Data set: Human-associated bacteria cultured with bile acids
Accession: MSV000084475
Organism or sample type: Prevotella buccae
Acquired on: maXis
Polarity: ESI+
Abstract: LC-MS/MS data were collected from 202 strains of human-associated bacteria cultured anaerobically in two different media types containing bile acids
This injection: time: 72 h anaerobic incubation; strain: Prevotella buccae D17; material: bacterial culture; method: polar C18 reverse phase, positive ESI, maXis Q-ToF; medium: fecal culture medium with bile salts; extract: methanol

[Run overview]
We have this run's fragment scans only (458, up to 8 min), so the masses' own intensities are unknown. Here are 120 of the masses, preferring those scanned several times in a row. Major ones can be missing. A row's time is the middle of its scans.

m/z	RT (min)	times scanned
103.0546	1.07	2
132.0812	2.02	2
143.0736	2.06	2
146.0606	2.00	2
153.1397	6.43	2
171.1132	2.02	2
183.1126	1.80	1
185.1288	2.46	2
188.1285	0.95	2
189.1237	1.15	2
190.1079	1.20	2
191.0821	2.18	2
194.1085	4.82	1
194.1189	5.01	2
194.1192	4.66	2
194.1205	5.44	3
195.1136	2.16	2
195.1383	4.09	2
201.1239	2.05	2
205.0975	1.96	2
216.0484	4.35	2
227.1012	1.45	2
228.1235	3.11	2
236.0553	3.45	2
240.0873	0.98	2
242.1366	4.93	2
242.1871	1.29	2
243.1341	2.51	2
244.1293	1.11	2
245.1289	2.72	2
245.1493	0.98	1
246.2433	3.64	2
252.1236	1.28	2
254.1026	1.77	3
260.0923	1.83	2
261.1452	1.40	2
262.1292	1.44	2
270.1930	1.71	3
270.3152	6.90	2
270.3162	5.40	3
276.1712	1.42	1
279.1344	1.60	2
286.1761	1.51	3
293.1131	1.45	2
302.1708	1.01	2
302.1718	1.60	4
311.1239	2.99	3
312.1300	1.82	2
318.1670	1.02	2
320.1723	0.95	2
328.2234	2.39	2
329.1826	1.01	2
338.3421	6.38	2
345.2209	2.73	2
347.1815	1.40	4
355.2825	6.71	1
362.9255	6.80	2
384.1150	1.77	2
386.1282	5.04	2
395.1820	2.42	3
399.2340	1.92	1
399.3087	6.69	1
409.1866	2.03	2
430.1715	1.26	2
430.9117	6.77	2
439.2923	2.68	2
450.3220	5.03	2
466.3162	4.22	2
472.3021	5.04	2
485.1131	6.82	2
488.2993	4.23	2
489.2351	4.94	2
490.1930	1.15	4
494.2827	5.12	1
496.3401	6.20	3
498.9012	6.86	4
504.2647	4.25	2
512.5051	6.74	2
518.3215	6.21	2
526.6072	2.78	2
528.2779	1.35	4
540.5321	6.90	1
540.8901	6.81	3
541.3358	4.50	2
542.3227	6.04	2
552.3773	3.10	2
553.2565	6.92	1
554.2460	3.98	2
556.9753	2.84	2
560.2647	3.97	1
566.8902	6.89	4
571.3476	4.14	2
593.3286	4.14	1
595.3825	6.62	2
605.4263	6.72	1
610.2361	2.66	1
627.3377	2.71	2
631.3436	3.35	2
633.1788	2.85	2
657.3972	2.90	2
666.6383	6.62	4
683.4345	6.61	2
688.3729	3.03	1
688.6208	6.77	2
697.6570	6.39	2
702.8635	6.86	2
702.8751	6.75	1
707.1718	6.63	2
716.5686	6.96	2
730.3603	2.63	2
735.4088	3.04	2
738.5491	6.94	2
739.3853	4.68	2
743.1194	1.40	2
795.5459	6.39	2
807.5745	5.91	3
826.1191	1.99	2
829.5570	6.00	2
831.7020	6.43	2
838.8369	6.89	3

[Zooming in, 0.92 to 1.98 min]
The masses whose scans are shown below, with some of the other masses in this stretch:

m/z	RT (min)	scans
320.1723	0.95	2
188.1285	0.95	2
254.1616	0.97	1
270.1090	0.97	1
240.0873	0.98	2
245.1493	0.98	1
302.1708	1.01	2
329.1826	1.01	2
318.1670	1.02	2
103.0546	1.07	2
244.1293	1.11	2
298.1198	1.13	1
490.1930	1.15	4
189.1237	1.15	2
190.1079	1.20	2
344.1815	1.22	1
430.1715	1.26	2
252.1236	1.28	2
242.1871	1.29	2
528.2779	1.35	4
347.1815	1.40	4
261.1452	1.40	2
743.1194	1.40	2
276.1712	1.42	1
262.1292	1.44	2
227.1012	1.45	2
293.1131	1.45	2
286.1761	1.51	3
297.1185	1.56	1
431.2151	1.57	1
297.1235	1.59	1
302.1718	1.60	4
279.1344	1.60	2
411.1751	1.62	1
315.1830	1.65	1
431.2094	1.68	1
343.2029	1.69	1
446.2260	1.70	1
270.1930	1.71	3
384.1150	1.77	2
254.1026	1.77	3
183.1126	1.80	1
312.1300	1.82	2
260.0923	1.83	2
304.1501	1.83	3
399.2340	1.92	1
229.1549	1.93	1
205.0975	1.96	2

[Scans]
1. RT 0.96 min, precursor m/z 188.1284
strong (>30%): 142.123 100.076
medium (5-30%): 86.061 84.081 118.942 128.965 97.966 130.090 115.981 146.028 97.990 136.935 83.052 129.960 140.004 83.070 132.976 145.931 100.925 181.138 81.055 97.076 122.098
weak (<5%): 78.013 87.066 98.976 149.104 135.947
Ion C9H18NO3+, likely [M+H]+ of C9H17NO3; structure open. Confidence 0.92. Likely class: Carboxylic acids and derivatives.
Annotated peaks: 84.081 C5H10N+ | 86.061 C4H8NO+ | 100.076 C5H10NO+ (C4H8O2 lost) | 142.123 C8H16NO+ (CH2O2 lost)

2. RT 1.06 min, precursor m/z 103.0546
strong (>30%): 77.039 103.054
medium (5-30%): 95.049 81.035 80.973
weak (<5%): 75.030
Ion formula C8H7+; adduct and structure open. Confidence 0.99.
Annotated peaks: 77.039 C6H5+ (C2H2 lost) | 103.054 precursor

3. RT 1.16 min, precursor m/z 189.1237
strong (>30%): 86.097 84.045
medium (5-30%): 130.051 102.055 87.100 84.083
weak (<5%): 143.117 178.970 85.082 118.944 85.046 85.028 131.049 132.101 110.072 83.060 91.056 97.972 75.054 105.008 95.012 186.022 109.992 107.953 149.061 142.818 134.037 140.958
Ion C8H17N2O3+, likely [M+H]+ of C8H16N2O3; structure open. Confidence 0.98. Likely class: Carboxylic acids and derivatives.
Annotated peaks: 84.045 C4H6NO+ | 86.097 C5H12N+ | 102.055 C4H8NO2+ (C4H9NO lost) | 130.051 C5H8NO3+ (C3H9N lost)
Chance of each structure for C8H16N2O3 [M+H]+: Gly-Leu, CC(C)CC(NC(=O)CN)C(=O)O, p=33% | Gly-Ile, CCC(C)C(NC(=O)CN)C(=O)O, p=10% | other, p=57%

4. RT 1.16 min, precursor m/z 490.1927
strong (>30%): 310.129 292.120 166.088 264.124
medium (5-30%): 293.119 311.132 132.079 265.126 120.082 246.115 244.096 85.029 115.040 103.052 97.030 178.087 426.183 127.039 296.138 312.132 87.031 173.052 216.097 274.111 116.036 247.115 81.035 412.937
Ion C21H32NO12+, likely [M+H]+ of C21H31NO12; structure open. Confidence 0.95. Likely class: Carboxylic acids and derivatives.
Annotated peaks: 85.029 C4H5O2+ | 115.040 C5H7O3+ | 120.082 C8H10N+ | 127.039 C6H7O3+ | 178.087 C10H12NO2+ | 244.096 C14H14NO3+ | 264.124 C14H18NO4+ | 292.120 C15H18NO5+ | 310.129 C15H20NO6+
Chance of each structure for C21H31NO12 [M+H]+: O=C(O)C(Cc1ccccc1)NCC1(O)OCC(O)C(OC2OC(CO)C(O)C(O)C2O)C1O, p=24% | O=C(O)C(Cc1ccccc1)NCC1(O)OC(CO)C(OC2OC(CO)C(O)C(O)C2O)C1O (in silico), p=6% | other, p=70%

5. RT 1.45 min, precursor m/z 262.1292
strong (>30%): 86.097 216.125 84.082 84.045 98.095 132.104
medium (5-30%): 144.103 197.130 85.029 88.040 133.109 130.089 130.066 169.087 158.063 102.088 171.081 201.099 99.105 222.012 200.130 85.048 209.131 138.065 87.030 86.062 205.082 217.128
Ion C11H20NO6+, likely [M+H]+ of C11H19NO6; structure open. Confidence 0.93. Likely class: Carboxylic acids and derivatives.
Annotated peaks: 84.045 C4H6NO+ | 84.082 C5H10N+ | 85.029 C4H5O2+ | 86.097 C5H12N+ | 88.040 C3H6NO2+ | 98.095 C6H12N+

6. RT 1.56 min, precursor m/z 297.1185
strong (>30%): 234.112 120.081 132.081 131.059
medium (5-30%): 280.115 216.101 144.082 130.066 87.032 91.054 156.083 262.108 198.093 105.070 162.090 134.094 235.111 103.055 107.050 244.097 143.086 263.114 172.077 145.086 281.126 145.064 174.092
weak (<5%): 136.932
Small ions: 144.082 C10H10N+, 132.081 C9H10N+, 130.066 C9H8N+, 91.054 C7H7+. No formula scored well. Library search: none.

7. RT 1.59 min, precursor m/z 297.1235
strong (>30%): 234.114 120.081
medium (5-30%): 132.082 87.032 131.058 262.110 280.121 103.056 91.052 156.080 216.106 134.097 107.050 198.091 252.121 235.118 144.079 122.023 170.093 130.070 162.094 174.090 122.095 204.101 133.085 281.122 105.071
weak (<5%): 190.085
Tentative composition C17H17N2O3+. Confidence 0.60.
Annotated peaks: 107.050 C7H7O+ | 120.081 C8H10N+ | 122.023 C6H4NO2+ | 156.080 C11H10N+ | 174.090 C11H12NO+ | 198.091 C13H12NO+ (C4H5NO2 lost) | 204.101 C12H14NO2+ (C5H3NO lost) | 234.114 C16H14N2+• | 262.110 C17H14N2O+• | 280.121 C17H16N2O2+•

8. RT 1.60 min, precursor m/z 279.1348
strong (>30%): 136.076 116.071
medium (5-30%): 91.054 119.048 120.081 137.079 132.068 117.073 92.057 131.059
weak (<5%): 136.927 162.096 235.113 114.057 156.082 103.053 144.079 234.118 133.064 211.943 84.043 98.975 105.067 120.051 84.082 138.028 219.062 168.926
Formula C14H18N2O4, ion [M+H]+. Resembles tyrosyl-proline (NC(Cc1ccc(O)cc1)C(=O)N1CCCC1C(=O)O) but not peak for peak; possibly an isomer. (Carboxylic acids and derivatives).
Annotated peaks: 84.082 C5H10N+ | 91.054 C7H7+ | 116.071 C5H10NO2+ | 119.048 C8H7O+ | 120.081 C8H10N+ | 136.076 C8H10NO+ | 156.082 C11H10N+

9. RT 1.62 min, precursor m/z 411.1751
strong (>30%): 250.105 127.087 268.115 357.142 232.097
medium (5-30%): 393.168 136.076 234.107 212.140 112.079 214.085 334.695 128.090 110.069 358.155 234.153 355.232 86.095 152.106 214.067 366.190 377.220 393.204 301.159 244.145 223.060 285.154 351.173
Losses from the precursor: 3 H2O to 357.142. Small ions: 127.087 C6H11N2O+. No formula scored well. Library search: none.

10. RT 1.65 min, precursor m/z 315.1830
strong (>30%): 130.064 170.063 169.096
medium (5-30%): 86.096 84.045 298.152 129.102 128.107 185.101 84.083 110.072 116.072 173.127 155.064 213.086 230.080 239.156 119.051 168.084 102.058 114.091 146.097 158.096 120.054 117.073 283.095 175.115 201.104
Ion C17H23N4O2+, likely [M+H]+ of C17H22N4O2; structure open. A better scan would help confirm this. Confidence 0.72.
Annotated peaks: 84.045 C4H6NO+ | 86.096 C5H12N+ | 110.072 C5H8N3+ | 114.091 C6H12NO+ | 128.107 C7H14NO+ | 129.102 C6H13N2O+ | 130.064 C9H8N+ | 146.097 C10H12N+ | 158.096 C11H12N+ | 169.096 C8H13N2O2+ | 230.080 C11H10N4O2+•

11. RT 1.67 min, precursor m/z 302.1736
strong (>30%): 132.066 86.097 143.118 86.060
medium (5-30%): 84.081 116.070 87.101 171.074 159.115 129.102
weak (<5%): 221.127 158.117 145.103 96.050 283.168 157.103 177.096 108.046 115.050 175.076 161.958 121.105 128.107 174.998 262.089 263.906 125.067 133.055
Ion C13H24N3O5+, likely [M+H]+ of C13H23N3O5; structure open. Confidence 0.95. Likely class: Carboxylic acids and derivatives.
Annotated peaks: 84.081 C5H10N+ | 86.060 C4H8NO+ | 86.097 C5H12N+ | 116.070 C5H10NO2+ | 129.102 C6H13N2O+ | 132.066 C5H10NO3+ | 143.118 C7H15N2O+ | 221.127 C12H17N2O2+
Chance of each structure for C13H23N3O5 [M+H]+: CC(C)CC(NC(=O)CN)C(=O)N1CC(O)CC1C(=O)O, p=27% | CCC(C)C(NC(=O)CN)C(=O)N1CC(O)CC1C(=O)O (in silico), p=6% | other, p=67%

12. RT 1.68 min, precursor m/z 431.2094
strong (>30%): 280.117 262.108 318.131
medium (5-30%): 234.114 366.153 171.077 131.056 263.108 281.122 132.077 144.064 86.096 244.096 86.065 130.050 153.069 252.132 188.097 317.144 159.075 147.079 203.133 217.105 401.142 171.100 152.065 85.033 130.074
Small ions: 130.050 C5H8NO3+, 86.096 C5H12N+. No formula scored well. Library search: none.

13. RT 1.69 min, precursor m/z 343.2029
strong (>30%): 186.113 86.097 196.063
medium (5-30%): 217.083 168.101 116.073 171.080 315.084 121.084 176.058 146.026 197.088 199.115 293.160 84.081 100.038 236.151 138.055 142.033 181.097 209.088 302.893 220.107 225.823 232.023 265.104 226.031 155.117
Small ions: 86.097 C5H12N+, 84.081 C5H10N+. Ranked ion formulas (unconfirmed): C20H27N2O3+ 0.09. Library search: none.

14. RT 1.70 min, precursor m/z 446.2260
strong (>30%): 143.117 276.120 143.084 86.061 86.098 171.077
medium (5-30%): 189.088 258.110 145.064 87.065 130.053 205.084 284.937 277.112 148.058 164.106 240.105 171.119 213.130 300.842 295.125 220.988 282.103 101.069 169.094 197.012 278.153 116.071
Ion C18H32N5O8+, likely [M+H]+ of C18H31N5O8; structure open. A better scan would help confirm this. Confidence 0.85.
Annotated peaks: 116.071 C5H10NO2+ | 130.053 C8H6N2+• | 143.117 C7H15N2O+ | 145.064 C10H9O+ | 164.106 C10H14NO+ | 171.077 C7H11N2O3+ | 189.088 C7H13N2O4+ | 205.084 C10H11N3O2+• | 276.120 C10H18N3O6+ | 278.153 C17H18N4+• | 282.103 C7H16N5O7+ | 295.125 C9H19N4O7+

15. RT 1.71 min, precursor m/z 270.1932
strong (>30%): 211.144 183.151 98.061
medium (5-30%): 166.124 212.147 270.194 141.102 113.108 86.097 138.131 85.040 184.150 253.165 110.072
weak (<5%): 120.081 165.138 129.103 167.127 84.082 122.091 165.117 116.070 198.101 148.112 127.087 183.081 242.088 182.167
Ion C12H24N5O2+, likely [M+H]+ of C12H23N5O2; structure open. Confidence 0.95. Likely class: Carboxylic acids and derivatives.
Annotated peaks: 85.040 C3H5N2O+ | 86.097 C5H12N+ | 98.061 C5H8NO+ | 110.072 C5H8N3+ | 120.081 C8H10N+ | 129.103 C6H13N2O+ | 141.102 C7H13N2O+ | 165.138 C10H17N2+ | 211.144 C11H19N2O2+ (CH5N3 lost) | 253.165 C12H21N4O2+ (NH3 lost) | 270.194 precursor
Chance of each structure for C12H23N5O2 [M+H]+: cyclo(L-Leu-Arg), CC(C)CC1NC(=O)C(CCCNC(=N)N)NC1=O, p=44% | CCC(C)C1NC(=O)C(CCCNC(=N)N)NC1=O (in silico), p=7% | other, p=49%

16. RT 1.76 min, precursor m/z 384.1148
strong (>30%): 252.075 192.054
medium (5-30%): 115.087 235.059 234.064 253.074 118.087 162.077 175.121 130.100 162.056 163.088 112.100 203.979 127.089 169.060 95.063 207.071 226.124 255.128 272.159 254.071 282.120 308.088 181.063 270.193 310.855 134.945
Likely S-N6-succinyladenosine, O=C(O)CC(Nc1ncnc2c1ncn2C1OC(CO)C(O)C1O)C(=O)O (C14H17N5O8, [M+H]+). Confidence 0.80. Likely class: Purine nucleosides.
Annotated peaks: 115.087 C5H11N2O+ | 162.056 C9H8NO2+ | 162.077 C7H8N5+ | 169.060 C7H9N2O3+ | 234.064 C11H10N2O4+• | 252.075 C11H12N2O5+• | 282.120 C11H16N5O4+ | 308.088 C13H14N3O6+ (CH4N2O2 lost)
Chance of each structure for C14H17N5O8 [M+H]+: S-N6-succinyladenosine, O=C(O)CC(Nc1ncnc2c1ncn2C1OC(CO)C(O)C1O)C(=O)O, p=80% | other, p=20%

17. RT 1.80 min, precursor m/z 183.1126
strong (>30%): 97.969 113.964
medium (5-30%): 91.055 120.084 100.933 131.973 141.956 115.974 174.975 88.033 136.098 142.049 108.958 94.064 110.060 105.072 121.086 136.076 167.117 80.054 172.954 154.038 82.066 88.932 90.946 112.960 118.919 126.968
Tentative composition C9H15N2O2+. Some main peaks are unassigned, so the spectrum may be mixed.

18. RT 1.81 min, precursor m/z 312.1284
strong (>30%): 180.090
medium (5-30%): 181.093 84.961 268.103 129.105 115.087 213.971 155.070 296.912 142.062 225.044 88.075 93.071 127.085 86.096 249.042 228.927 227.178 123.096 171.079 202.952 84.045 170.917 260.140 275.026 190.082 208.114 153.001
Tentative composition C12H18N5O5+. A better scan would help confirm this. Confidence 0.60.
Annotated peaks: 84.045 C4H6NO+ | 86.096 C5H12N+ | 115.087 C5H11N2O+ | 155.070 C8H11O3+ | 180.090 C9H12N2O2+• | 190.082 C6H12N3O4+ | 268.103 C10H14N5O4+ (C2H4O lost)
Chance of each structure for C12H17N5O5 [M+H]+: N2,N2-Dimethylguanosine, CN(C)c1nc2c(ncn2C2OC(CO)C(O)C2O)c(=O)[nH]1, p=30% | other, p=70%

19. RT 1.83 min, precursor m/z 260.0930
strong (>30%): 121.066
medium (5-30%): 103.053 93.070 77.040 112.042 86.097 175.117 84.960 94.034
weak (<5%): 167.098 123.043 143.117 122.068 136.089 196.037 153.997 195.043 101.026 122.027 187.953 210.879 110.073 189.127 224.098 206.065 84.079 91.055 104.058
Tentative composition C14H14NO4+. A better scan would help confirm this. Some main peaks are unassigned, so the spectrum may be mixed.

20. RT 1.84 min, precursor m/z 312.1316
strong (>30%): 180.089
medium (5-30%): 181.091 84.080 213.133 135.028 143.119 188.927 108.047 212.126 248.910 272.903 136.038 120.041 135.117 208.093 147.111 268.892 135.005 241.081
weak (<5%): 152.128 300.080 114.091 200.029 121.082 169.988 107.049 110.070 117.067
Tentative composition C12H18N5O5+. Confidence 0.66. Likely class: Purine nucleosides.
Annotated peaks: 84.080 C5H10N+ | 107.049 C7H7O+ | 114.091 C6H12NO+ | 135.028 C4H7O5+ | 143.119 C7H15N2O+ | 180.089 C9H12N2O2+• | 200.029 C6H6N3O5+ | 208.093 C6H14N3O5+ | 213.133 C9H17N4O2+ (C3HNO3 lost) | 241.081 C10H13N2O5+ (C2H5N3 lost)
Chance of each structure for C12H17N5O5 [M+H]+: N2,N2-Dimethylguanosine, CN(C)c1nc2c(ncn2C2OC(CO)C(O)C2O)c(=O)[nH]1, p=36% | other, p=64%

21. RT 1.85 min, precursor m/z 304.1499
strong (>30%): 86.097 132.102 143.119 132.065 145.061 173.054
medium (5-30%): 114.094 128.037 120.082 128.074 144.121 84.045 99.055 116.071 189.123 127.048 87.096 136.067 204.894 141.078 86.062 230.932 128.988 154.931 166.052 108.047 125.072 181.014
Tentative composition C12H22N3O6+. Confidence 0.55.
Annotated peaks: 84.045 C4H6NO+ | 86.097 C5H12N+ | 99.055 C4H7N2O+ | 116.071 C5H10NO2+ | 132.065 C5H10NO3+ | 132.102 C6H14NO2+ | 143.119 C7H15N2O+ | 145.061 C5H9N2O3+ | 189.123 C8H17N2O3+
Chance of each structure for C12H21N3O6 [M+H]+: Gly-Asp-Leu, CC(C)CC(NC(=O)C(CC(=O)O)NC(=O)CN)C(=O)O, p=15% | Asp-Gly-Leu, CC(C)CC(NC(=O)CNC(=O)C(N)CC(=O)O)C(=O)O, p=9% | Gly-Asp-Ile, CCC(C)C(NC(=O)C(CC(=O)O)NC(=O)CN)C(=O)O, p=7% | Asp-Gly-Ile, CCC(C)C(NC(=O)CNC(=O)C(N)CC(=O)O)C(=O)O, p=6% | Leu-Gly-Asp, CC(C)CC(N)C(=O)NCC(=O)NC(CC(=O)O)C(=O)O, p=4% | other, p=59%

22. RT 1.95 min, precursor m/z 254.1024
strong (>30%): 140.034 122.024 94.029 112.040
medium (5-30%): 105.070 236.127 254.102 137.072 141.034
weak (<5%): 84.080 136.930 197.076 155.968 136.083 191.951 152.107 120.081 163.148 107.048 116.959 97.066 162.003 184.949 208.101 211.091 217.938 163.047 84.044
Ion C12H16NO5+, likely [M+H]+ of C12H15NO5; structure open. Confidence 0.88.
Annotated peaks: 84.080 C5H10N+ | 94.029 C5H4NO+ | 105.070 C8H9+ | 112.040 C5H6NO2+ | 122.024 C6H4NO2+ | 140.034 C6H6NO3+ | 254.102 precursor

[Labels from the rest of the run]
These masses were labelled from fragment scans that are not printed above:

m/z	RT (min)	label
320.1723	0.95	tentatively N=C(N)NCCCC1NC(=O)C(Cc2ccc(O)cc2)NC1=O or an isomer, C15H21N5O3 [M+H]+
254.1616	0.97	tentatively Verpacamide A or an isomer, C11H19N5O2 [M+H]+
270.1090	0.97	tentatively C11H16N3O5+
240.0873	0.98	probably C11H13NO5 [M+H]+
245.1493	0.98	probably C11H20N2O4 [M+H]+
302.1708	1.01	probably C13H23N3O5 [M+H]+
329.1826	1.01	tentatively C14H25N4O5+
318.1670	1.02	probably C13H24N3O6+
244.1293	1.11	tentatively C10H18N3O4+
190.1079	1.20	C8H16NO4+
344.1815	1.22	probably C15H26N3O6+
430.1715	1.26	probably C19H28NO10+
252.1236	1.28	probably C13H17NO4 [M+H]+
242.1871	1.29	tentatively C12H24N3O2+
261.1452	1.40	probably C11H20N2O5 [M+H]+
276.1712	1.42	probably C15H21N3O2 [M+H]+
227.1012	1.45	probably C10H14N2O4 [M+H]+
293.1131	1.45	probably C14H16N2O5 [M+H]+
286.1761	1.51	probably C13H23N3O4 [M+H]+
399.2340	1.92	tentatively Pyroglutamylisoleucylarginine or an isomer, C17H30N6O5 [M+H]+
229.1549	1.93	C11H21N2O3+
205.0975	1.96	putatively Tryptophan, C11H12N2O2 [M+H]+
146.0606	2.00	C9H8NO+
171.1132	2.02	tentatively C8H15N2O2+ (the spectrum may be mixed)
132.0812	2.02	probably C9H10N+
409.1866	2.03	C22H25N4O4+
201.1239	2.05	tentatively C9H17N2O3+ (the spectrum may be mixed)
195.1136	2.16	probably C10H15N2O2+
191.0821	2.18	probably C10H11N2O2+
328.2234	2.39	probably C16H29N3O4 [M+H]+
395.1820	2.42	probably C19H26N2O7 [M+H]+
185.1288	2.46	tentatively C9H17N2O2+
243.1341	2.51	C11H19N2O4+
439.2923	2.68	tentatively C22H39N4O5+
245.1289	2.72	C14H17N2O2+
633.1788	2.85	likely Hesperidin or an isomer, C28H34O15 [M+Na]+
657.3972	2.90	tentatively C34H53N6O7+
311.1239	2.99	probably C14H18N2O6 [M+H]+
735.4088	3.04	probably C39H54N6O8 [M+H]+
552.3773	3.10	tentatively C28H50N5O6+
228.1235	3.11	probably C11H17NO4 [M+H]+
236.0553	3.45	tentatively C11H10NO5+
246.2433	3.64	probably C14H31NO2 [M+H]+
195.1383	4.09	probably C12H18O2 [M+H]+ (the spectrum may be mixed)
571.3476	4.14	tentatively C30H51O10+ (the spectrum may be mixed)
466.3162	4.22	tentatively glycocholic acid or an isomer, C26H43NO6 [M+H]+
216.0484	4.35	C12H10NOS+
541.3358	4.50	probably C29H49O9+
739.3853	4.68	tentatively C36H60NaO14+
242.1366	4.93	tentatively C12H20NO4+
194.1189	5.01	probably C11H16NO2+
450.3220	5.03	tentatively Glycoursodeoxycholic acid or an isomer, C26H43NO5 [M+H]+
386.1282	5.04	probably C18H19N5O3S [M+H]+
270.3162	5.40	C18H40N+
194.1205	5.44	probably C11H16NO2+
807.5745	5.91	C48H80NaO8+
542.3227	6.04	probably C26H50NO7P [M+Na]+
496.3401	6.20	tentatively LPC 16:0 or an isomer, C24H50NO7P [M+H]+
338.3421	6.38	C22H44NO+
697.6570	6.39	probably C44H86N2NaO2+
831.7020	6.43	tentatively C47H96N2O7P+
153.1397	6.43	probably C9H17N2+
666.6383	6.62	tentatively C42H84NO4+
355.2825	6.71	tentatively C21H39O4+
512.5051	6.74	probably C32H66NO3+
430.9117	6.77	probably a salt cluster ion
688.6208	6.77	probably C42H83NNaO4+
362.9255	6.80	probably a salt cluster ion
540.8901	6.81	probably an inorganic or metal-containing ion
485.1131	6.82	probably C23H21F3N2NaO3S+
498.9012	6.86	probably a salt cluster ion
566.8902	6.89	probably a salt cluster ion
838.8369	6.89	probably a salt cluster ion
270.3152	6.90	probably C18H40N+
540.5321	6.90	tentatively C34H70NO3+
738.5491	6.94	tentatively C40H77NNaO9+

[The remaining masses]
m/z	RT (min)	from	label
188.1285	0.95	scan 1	probably C9H17NO3 [M+H]+
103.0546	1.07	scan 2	C8H7+
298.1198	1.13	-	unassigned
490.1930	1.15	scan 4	probably C21H31NO12 [M+H]+
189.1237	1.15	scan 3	probably C8H16N2O3 [M+H]+
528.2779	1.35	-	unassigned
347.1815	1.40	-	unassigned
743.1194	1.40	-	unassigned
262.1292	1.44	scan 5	probably C11H19NO6 [M+H]+
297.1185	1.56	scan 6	unassigned
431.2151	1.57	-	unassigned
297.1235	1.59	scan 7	tentatively C17H17N2O3+
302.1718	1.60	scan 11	probably C13H23N3O5 [M+H]+
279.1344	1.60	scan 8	tentatively tyrosyl-proline or an isomer, C14H18N2O4 [M+H]+
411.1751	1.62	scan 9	unassigned
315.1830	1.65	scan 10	probably C17H22N4O2 [M+H]+
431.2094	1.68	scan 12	unassigned
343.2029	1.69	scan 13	unassigned
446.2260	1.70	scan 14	probably C18H31N5O8 [M+H]+
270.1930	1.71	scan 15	probably C12H23N5O2 [M+H]+
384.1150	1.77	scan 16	likely S-N6-succinyladenosine, C14H17N5O8 [M+H]+
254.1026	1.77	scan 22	probably C12H15NO5 [M+H]+
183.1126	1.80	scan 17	tentatively C9H15N2O2+ (the spectrum may be mixed)
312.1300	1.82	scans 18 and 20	tentatively C12H18N5O5+
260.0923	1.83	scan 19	tentatively C14H14NO4+ (the spectrum may be mixed)
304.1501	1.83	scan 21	tentatively C12H22N3O6+
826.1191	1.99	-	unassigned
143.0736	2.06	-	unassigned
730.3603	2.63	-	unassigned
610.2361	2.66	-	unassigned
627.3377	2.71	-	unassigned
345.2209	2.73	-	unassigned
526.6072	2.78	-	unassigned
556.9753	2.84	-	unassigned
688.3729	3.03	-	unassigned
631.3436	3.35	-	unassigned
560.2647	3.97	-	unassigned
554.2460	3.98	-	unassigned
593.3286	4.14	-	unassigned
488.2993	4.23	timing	probably [M+Na]+ of the molecule that gives 466.3162 (tentatively glycocholic acid or an isomer)
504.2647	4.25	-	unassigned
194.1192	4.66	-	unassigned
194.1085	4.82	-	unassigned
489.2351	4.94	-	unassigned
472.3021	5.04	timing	probably [M+Na]+ of the molecule that gives 450.3220 (tentatively Glycoursodeoxycholic acid or an isomer)
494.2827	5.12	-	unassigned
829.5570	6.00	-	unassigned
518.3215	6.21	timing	probably [M+Na]+ of the molecule that gives 496.3401 (tentatively LPC 16:0 or an isomer)
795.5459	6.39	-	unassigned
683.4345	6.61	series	likely an ethoxylated polymer, in a series with steps of C2H4O
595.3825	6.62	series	likely an ethoxylated polymer, in a series with steps of C2H4O
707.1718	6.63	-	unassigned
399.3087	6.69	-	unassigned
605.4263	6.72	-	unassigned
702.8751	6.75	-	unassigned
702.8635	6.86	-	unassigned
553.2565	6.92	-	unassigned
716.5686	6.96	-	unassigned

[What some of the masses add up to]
- At 4.22 min, 2 masses probably come from one molecule, tentatively glycocholic acid or an isomer (C26H43NO6): 466.3162 [M+H]+ and 488.2993 [M+Na]+.
- At 5.03 min, 2 masses probably come from one molecule, tentatively Glycoursodeoxycholic acid or an isomer (C26H43NO5): 450.3220 [M+H]+ and 472.3021 [M+Na]+.
- At 6.20 min, 2 masses probably come from one molecule, tentatively LPC 16:0 or an isomer (C24H50NO7P): 496.3401 [M+H]+ and 518.3215 [M+Na]+.